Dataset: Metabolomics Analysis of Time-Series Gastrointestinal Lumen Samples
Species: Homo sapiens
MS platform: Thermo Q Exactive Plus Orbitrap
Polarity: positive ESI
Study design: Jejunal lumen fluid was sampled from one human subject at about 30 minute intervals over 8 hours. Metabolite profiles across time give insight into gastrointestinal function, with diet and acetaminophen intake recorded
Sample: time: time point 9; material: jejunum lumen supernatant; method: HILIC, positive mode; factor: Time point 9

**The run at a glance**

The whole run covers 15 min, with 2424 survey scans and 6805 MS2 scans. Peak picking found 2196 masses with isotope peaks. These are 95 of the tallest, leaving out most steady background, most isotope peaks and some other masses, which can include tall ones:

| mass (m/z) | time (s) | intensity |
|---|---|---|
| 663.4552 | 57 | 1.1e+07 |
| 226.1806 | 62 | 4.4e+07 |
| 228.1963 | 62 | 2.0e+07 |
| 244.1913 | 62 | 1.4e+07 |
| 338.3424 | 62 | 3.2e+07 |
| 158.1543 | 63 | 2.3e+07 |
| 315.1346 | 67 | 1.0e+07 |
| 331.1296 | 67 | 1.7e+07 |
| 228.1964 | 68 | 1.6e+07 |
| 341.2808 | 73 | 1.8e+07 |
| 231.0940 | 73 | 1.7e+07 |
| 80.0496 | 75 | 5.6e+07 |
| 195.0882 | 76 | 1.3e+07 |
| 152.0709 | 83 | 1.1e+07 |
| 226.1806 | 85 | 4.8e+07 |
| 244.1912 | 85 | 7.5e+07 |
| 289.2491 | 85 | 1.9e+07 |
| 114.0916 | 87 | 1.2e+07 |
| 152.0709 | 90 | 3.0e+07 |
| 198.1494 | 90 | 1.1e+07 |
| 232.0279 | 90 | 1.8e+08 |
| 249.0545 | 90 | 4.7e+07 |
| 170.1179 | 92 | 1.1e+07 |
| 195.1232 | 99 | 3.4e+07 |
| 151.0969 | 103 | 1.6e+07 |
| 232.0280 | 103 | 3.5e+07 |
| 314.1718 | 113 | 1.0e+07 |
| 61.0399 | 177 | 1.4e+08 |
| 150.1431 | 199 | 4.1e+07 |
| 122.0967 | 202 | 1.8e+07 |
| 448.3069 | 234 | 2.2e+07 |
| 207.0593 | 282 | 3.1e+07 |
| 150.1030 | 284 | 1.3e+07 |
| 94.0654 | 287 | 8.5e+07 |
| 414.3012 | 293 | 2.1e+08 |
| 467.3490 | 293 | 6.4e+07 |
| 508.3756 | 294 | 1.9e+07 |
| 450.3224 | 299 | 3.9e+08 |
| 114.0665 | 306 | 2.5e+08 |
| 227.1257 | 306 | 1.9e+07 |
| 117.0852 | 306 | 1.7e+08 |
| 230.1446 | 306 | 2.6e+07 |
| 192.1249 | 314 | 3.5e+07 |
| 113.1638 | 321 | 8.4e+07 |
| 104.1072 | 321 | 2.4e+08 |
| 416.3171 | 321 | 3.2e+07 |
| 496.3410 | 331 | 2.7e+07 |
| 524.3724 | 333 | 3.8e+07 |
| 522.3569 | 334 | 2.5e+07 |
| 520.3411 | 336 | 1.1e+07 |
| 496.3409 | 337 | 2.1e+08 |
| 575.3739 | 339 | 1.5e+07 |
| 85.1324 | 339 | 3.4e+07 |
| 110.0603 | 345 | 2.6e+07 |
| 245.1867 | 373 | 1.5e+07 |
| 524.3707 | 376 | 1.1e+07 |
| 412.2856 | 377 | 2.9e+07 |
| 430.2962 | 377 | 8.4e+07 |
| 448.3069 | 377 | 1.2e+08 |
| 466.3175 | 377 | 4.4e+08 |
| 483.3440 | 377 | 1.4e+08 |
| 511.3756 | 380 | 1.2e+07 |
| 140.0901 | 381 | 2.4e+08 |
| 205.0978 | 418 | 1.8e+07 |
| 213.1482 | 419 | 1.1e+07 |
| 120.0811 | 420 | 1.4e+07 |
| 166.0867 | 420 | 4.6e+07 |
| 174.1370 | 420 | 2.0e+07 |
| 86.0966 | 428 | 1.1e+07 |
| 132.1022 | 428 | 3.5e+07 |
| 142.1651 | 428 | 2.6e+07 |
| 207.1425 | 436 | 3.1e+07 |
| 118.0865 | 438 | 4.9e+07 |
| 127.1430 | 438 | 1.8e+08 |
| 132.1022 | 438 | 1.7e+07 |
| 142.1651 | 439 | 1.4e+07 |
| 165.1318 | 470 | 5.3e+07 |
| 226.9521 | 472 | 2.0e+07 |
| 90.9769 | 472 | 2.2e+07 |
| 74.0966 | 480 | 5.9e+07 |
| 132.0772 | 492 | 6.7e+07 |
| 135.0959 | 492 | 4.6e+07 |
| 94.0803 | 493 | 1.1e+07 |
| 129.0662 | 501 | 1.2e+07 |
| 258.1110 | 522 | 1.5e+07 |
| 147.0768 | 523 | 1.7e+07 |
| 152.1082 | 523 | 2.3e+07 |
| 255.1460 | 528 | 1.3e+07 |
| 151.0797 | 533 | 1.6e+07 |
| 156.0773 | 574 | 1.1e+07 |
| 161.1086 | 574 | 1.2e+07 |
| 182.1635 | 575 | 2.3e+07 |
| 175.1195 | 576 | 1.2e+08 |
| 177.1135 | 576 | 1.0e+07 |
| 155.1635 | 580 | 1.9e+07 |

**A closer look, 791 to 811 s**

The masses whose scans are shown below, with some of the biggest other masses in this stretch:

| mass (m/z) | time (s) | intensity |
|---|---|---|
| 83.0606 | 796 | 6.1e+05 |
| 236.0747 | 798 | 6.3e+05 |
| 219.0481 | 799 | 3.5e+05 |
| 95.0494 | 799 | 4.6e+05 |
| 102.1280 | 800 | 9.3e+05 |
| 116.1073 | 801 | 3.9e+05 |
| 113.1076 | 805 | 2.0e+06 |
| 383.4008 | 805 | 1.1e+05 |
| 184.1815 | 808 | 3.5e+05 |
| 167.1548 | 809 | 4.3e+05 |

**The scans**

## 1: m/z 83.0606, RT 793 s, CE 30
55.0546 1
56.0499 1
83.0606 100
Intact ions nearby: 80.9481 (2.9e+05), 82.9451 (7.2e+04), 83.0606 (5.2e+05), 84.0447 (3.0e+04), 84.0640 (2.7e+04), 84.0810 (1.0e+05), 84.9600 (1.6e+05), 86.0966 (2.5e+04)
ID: Ion C4H7N2+, likely [M+H]+ of C4H6N2; structure open. (p = 0.93).
Peak assignments:
- m/z 83.0606 C4H7N2+ (precursor)
- m/z 56.0499 C3H6N+ (HCN lost)
Candidates for C4H6N2 [M+H]+, with the chance of each:
- Fomepizole, Cc1cn[nH]c1: 0.35
- 4-methylimidazole, Cc1cnc[nH]1: 0.05
- N-methylpyrazole, Cn1cccn1: 0.04
- 5-methyl-1H-pyrazole, Cc1ccn[nH]1: 0.03
- 1-Methylimidazole, Cn1ccnc1: 0.03
- none of these: 0.50

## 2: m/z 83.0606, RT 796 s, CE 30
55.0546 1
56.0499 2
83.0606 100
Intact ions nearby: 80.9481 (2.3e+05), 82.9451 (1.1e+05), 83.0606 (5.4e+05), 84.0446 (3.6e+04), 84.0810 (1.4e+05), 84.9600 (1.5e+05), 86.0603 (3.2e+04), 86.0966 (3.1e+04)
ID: Ion C4H7N2+, likely [M+H]+ of C4H6N2; structure open. (p = 0.93).
Peak assignments:
- m/z 83.0606 C4H7N2+ (precursor)
- m/z 56.0499 C3H6N+ (HCN lost)
Candidates for C4H6N2 [M+H]+, with the chance of each:
- Fomepizole, Cc1cn[nH]c1: 0.35
- 4-methylimidazole, Cc1cnc[nH]1: 0.05
- N-methylpyrazole, Cn1cccn1: 0.04
- 5-methyl-1H-pyrazole, Cc1ccn[nH]1: 0.03
- 1-Methylimidazole, Cn1ccnc1: 0.03
- none of these: 0.50

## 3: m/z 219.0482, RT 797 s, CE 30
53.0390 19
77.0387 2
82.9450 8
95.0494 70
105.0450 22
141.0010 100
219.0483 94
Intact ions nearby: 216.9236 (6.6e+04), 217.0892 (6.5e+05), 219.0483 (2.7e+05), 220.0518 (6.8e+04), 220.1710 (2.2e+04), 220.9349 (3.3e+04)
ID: Ion C12H11O2S+, likely [M+H]+ of C12H10O2S; structure open. (p = 1.00). Likely class: Benzene and substituted derivatives.
Peak assignments:
- m/z 219.0483 C12H11O2S+ (precursor)
- m/z 141.0010 C6H5O2S+ (C6H6 lost)
- m/z 95.0494 C6H7O+
- m/z 53.0390 C4H5+
Candidates for C12H10O2S [M+H]+, with the chance of each:
- Diphenylsulfone, O=S(=O)(c1ccccc1)c1ccccc1: 0.47
- none of these: 0.53

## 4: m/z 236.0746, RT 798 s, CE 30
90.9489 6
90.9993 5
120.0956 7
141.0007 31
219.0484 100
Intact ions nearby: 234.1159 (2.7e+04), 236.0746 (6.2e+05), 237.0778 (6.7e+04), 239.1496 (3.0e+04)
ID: Composition C12H14NO2S+; not identified further. (p = 0.92).
Peak assignments:
- m/z 219.0484 C12H11O2S+ (NH3 lost)
- m/z 141.0007 C6H5O2S+ (C6H9N lost)

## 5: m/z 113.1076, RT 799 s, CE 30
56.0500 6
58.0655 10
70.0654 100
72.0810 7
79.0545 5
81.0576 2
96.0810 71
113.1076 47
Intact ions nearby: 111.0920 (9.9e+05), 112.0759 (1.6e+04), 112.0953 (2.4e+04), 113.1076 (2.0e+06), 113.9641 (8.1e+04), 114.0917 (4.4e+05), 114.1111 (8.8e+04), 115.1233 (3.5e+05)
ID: Composition C6H13N2+; not identified further. (p = 1.00).
Peak assignments:
- m/z 113.1076 C6H13N2+ (precursor)
- m/z 96.0810 C6H10N+ (NH3 lost)
- m/z 72.0810 C4H10N+ (C2H3N lost)
- m/z 70.0654 C4H8N+ (C2H5N lost)
- m/z 58.0655 C3H8N+ (C3H5N lost)
- m/z 56.0500 C3H6N+ (C3H7N lost)

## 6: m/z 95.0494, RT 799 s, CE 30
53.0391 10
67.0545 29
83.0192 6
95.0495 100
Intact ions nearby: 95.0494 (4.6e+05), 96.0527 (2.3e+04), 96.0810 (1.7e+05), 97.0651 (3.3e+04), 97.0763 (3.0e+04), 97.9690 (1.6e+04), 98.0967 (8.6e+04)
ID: Composition C6H7O+; not identified further. (p = 1.00).
Peak assignments:
- m/z 95.0495 C6H7O+ (precursor)
- m/z 67.0545 C5H7+ (CO lost)
- m/z 53.0391 C4H5+ (C2H2O lost)
Candidates for C6H6O [M+H]+, with the chance of each:
- Phenol, Oc1ccccc1: 0.16
- bicyclo[2.2.0]hex-5-en-2-one, O=C1CC2C=CC12: 0.11
- hex-3-en-5-yn-2-one, C#CC=CC(C)=O: 0.04
- none of these: 0.69

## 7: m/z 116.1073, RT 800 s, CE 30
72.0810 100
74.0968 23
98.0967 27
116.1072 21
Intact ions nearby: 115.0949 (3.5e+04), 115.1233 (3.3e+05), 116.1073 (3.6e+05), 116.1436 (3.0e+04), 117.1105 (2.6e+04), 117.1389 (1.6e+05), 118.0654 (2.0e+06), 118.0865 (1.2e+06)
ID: Composition C6H14NO+; not identified further. (p = 1.00).
Peak assignments:
- m/z 116.1072 C6H14NO+ (precursor)
- m/z 98.0967 C6H12N+ (H2O lost)
- m/z 74.0968 C4H12N+ (C2H2O lost)
- m/z 72.0810 C4H10N+ (C2H4O lost)

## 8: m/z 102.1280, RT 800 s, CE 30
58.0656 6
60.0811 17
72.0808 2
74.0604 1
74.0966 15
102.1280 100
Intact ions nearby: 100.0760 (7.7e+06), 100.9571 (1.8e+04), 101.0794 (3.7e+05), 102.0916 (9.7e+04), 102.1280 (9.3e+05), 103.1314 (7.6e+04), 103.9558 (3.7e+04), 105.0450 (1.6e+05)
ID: Composition C6H16N+; not identified further. (p = 1.00). Likely class: Organonitrogen compounds.
Peak assignments:
- m/z 102.1280 C6H16N+ (precursor)
- m/z 74.0966 C4H12N+ (C2H4 lost)
- m/z 72.0808 C4H10N+ (C2H6 lost)
- m/z 60.0811 C3H10N+ (C3H6 lost)
- m/z 58.0656 C3H8N+ (C3H8 lost)

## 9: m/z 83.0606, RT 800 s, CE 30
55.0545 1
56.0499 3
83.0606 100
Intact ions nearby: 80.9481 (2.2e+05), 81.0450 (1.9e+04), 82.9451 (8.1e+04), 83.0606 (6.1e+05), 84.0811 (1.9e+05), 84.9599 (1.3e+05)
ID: Ion C4H7N2+, likely [M+H]+ of C4H6N2; structure open. (p = 0.93).
Peak assignments:
- m/z 83.0606 C4H7N2+ (precursor)
- m/z 56.0499 C3H6N+ (HCN lost)
Candidates for C4H6N2 [M+H]+, with the chance of each:
- Fomepizole, Cc1cn[nH]c1: 0.35
- 4-methylimidazole, Cc1cnc[nH]1: 0.05
- N-methylpyrazole, Cn1cccn1: 0.04
- 5-methyl-1H-pyrazole, Cc1ccn[nH]1: 0.03
- 1-Methylimidazole, Cn1ccnc1: 0.03
- none of these: 0.50

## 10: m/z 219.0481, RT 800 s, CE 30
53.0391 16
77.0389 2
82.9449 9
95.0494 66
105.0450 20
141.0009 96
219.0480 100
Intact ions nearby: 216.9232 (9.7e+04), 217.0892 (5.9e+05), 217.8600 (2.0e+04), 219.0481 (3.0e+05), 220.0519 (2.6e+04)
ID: Ion C12H11O2S+, likely [M+H]+ of C12H10O2S; structure open. (p = 1.00). Likely class: Benzene and substituted derivatives.
Peak assignments:
- m/z 219.0480 C12H11O2S+ (precursor)
- m/z 141.0009 C6H5O2S+ (C6H6 lost)
- m/z 95.0494 C6H7O+
- m/z 53.0391 C4H5+
Candidates for C12H10O2S [M+H]+, with the chance of each:
- Diphenylsulfone, O=S(=O)(c1ccccc1)c1ccccc1: 0.47
- none of these: 0.53

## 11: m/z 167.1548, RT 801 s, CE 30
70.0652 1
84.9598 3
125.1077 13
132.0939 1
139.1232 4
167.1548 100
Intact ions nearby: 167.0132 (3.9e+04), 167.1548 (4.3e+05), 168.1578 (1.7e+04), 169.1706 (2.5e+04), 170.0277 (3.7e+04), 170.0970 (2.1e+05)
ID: Composition C10H19N2+; not identified further. (p = 1.00).
Peak assignments:
- m/z 167.1548 C10H19N2+ (precursor)
- m/z 139.1232 C8H15N2+ (C2H4 lost)
- m/z 125.1077 C7H13N2+ (C3H6 lost)
- m/z 70.0652 C4H8N+ (C6H11N lost)

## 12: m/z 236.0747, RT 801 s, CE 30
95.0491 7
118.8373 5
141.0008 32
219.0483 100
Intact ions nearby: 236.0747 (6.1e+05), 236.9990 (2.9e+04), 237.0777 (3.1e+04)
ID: C12H10O2S, seen as [M+NH4]+; assigned to Diphenylsulfone, O=S(=O)(c1ccccc1)c1ccccc1. (p = 0.95). Likely class: Benzene and substituted derivatives.
Peak assignments:
- m/z 219.0483 C12H11O2S+ (NH3 lost)
- m/z 141.0008 C6H5O2S+ (C6H9N lost)
- m/z 95.0491 C6H7O+
Candidates for C12H10O2S [M+NH4]+, with the chance of each:
- Diphenylsulfone, O=S(=O)(c1ccccc1)c1ccccc1: 0.95
- none of these: 0.05

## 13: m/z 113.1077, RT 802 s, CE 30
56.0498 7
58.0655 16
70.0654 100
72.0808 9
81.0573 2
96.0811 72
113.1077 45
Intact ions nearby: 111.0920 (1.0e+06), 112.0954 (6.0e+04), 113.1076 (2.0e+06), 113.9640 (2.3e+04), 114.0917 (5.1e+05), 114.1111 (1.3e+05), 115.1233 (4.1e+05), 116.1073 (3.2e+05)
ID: Composition C6H13N2+; not identified further. (p = 1.00).
Peak assignments:
- m/z 113.1077 C6H13N2+ (precursor)
- m/z 96.0811 C6H10N+ (NH3 lost)
- m/z 72.0808 C4H10N+ (C2H3N lost)
- m/z 70.0654 C4H8N+ (C2H5N lost)
- m/z 58.0655 C3H8N+ (C3H5N lost)
- m/z 56.0498 C3H6N+ (C3H7N lost)

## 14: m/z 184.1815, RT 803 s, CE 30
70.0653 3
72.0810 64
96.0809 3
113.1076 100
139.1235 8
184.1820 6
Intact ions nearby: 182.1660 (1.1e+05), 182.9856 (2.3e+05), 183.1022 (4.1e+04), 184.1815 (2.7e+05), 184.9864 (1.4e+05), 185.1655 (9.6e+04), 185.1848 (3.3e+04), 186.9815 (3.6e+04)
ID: Composition C10H22N3+; not identified further. (p = 1.00).
Peak assignments:
- m/z 184.1820 C10H22N3+ (precursor)
- m/z 139.1235 C8H15N2+ (C2H7N lost)
- m/z 113.1076 C6H13N2+ (C4H9N lost)
- m/z 72.0810 C4H10N+

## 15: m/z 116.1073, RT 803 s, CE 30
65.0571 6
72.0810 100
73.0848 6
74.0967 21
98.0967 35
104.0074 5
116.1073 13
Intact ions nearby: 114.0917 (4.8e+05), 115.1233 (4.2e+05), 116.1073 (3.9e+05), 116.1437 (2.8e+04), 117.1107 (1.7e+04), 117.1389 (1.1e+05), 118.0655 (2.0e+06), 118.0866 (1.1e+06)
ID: Composition C6H14NO+; not identified further. (p = 1.00).
Peak assignments:
- m/z 116.1073 C6H14NO+ (precursor)
- m/z 98.0967 C6H12N+ (H2O lost)
- m/z 74.0967 C4H12N+ (C2H2O lost)
- m/z 72.0810 C4H10N+ (C2H4O lost)

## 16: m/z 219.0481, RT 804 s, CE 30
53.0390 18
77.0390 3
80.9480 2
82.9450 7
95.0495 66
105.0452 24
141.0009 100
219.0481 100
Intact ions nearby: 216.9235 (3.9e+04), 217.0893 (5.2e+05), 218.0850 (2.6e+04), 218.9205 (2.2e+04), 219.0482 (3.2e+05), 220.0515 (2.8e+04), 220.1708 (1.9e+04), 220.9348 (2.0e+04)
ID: Ion C12H11O2S+, likely [M+H]+ of C12H10O2S; structure open. (p = 1.00). Likely class: Benzene and substituted derivatives.
Peak assignments:
- m/z 219.0481 C12H11O2S+ (precursor)
- m/z 141.0009 C6H5O2S+ (C6H6 lost)
- m/z 95.0495 C6H7O+
- m/z 53.0390 C4H5+
Candidates for C12H10O2S [M+H]+, with the chance of each:
- Diphenylsulfone, O=S(=O)(c1ccccc1)c1ccccc1: 0.47
- none of these: 0.53

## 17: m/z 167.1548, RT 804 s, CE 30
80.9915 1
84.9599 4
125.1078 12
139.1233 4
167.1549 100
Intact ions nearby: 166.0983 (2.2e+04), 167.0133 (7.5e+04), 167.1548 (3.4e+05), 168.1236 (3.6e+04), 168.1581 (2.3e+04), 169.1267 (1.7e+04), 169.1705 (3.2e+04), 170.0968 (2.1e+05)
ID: Composition C10H19N2+; not identified further. (p = 0.99).
Peak assignments:
- m/z 167.1549 C10H19N2+ (precursor)
- m/z 139.1233 C8H15N2+ (C2H4 lost)
- m/z 125.1078 C7H13N2+ (C3H6 lost)

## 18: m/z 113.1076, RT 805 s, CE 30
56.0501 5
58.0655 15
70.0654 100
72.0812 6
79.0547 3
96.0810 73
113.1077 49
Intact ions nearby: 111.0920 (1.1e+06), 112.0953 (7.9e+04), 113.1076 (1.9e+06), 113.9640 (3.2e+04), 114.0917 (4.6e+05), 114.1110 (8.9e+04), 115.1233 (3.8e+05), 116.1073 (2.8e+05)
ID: Composition C6H13N2+; not identified further. (p = 1.00).
Peak assignments:
- m/z 113.1077 C6H13N2+ (precursor)
- m/z 96.0810 C6H10N+ (NH3 lost)
- m/z 72.0812 C4H10N+ (C2H3N lost)
- m/z 70.0654 C4H8N+ (C2H5N lost)
- m/z 58.0655 C3H8N+ (C3H5N lost)
- m/z 56.0501 C3H6N+ (C3H7N lost)

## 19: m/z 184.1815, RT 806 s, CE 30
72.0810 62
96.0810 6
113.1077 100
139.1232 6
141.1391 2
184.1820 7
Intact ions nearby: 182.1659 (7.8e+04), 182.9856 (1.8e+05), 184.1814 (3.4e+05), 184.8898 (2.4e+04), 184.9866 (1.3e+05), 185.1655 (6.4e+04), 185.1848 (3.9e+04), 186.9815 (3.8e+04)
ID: Composition C10H22N3+; not identified further. (p = 1.00).
Peak assignments:
- m/z 184.1820 C10H22N3+ (precursor)
- m/z 139.1232 C8H15N2+ (C2H7N lost)
- m/z 113.1077 C6H13N2+ (C4H9N lost)
- m/z 96.0810 C6H10N+ (C4H12N2 lost)
- m/z 72.0810 C4H10N+

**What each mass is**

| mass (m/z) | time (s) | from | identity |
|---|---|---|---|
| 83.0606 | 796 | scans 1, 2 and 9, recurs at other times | probably C4H6N2 [M+H]+ (perhaps background, or a peak's tail) |
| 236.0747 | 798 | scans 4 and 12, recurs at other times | Diphenylsulfone, C12H10O2S [M+NH4]+, usually a lab contaminant (perhaps background, or a peak's tail) |
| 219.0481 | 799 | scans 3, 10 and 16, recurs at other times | probably C12H10O2S [M+H]+ (perhaps background, or a peak's tail) |
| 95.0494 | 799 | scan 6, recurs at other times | C6H7O+ (perhaps background, or a peak's tail) |
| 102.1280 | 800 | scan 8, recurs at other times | C6H16N+ (perhaps background, or a peak's tail) |
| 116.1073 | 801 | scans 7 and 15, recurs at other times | C6H14NO+ (perhaps background, or a peak's tail) |
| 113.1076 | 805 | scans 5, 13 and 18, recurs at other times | C6H13N2+ (perhaps background, or a peak's tail) |
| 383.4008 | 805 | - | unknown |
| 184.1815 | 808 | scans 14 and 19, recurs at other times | C10H22N3+ (perhaps background, or a peak's tail) |
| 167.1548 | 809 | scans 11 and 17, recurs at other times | C10H19N2+ (perhaps background, or a peak's tail) |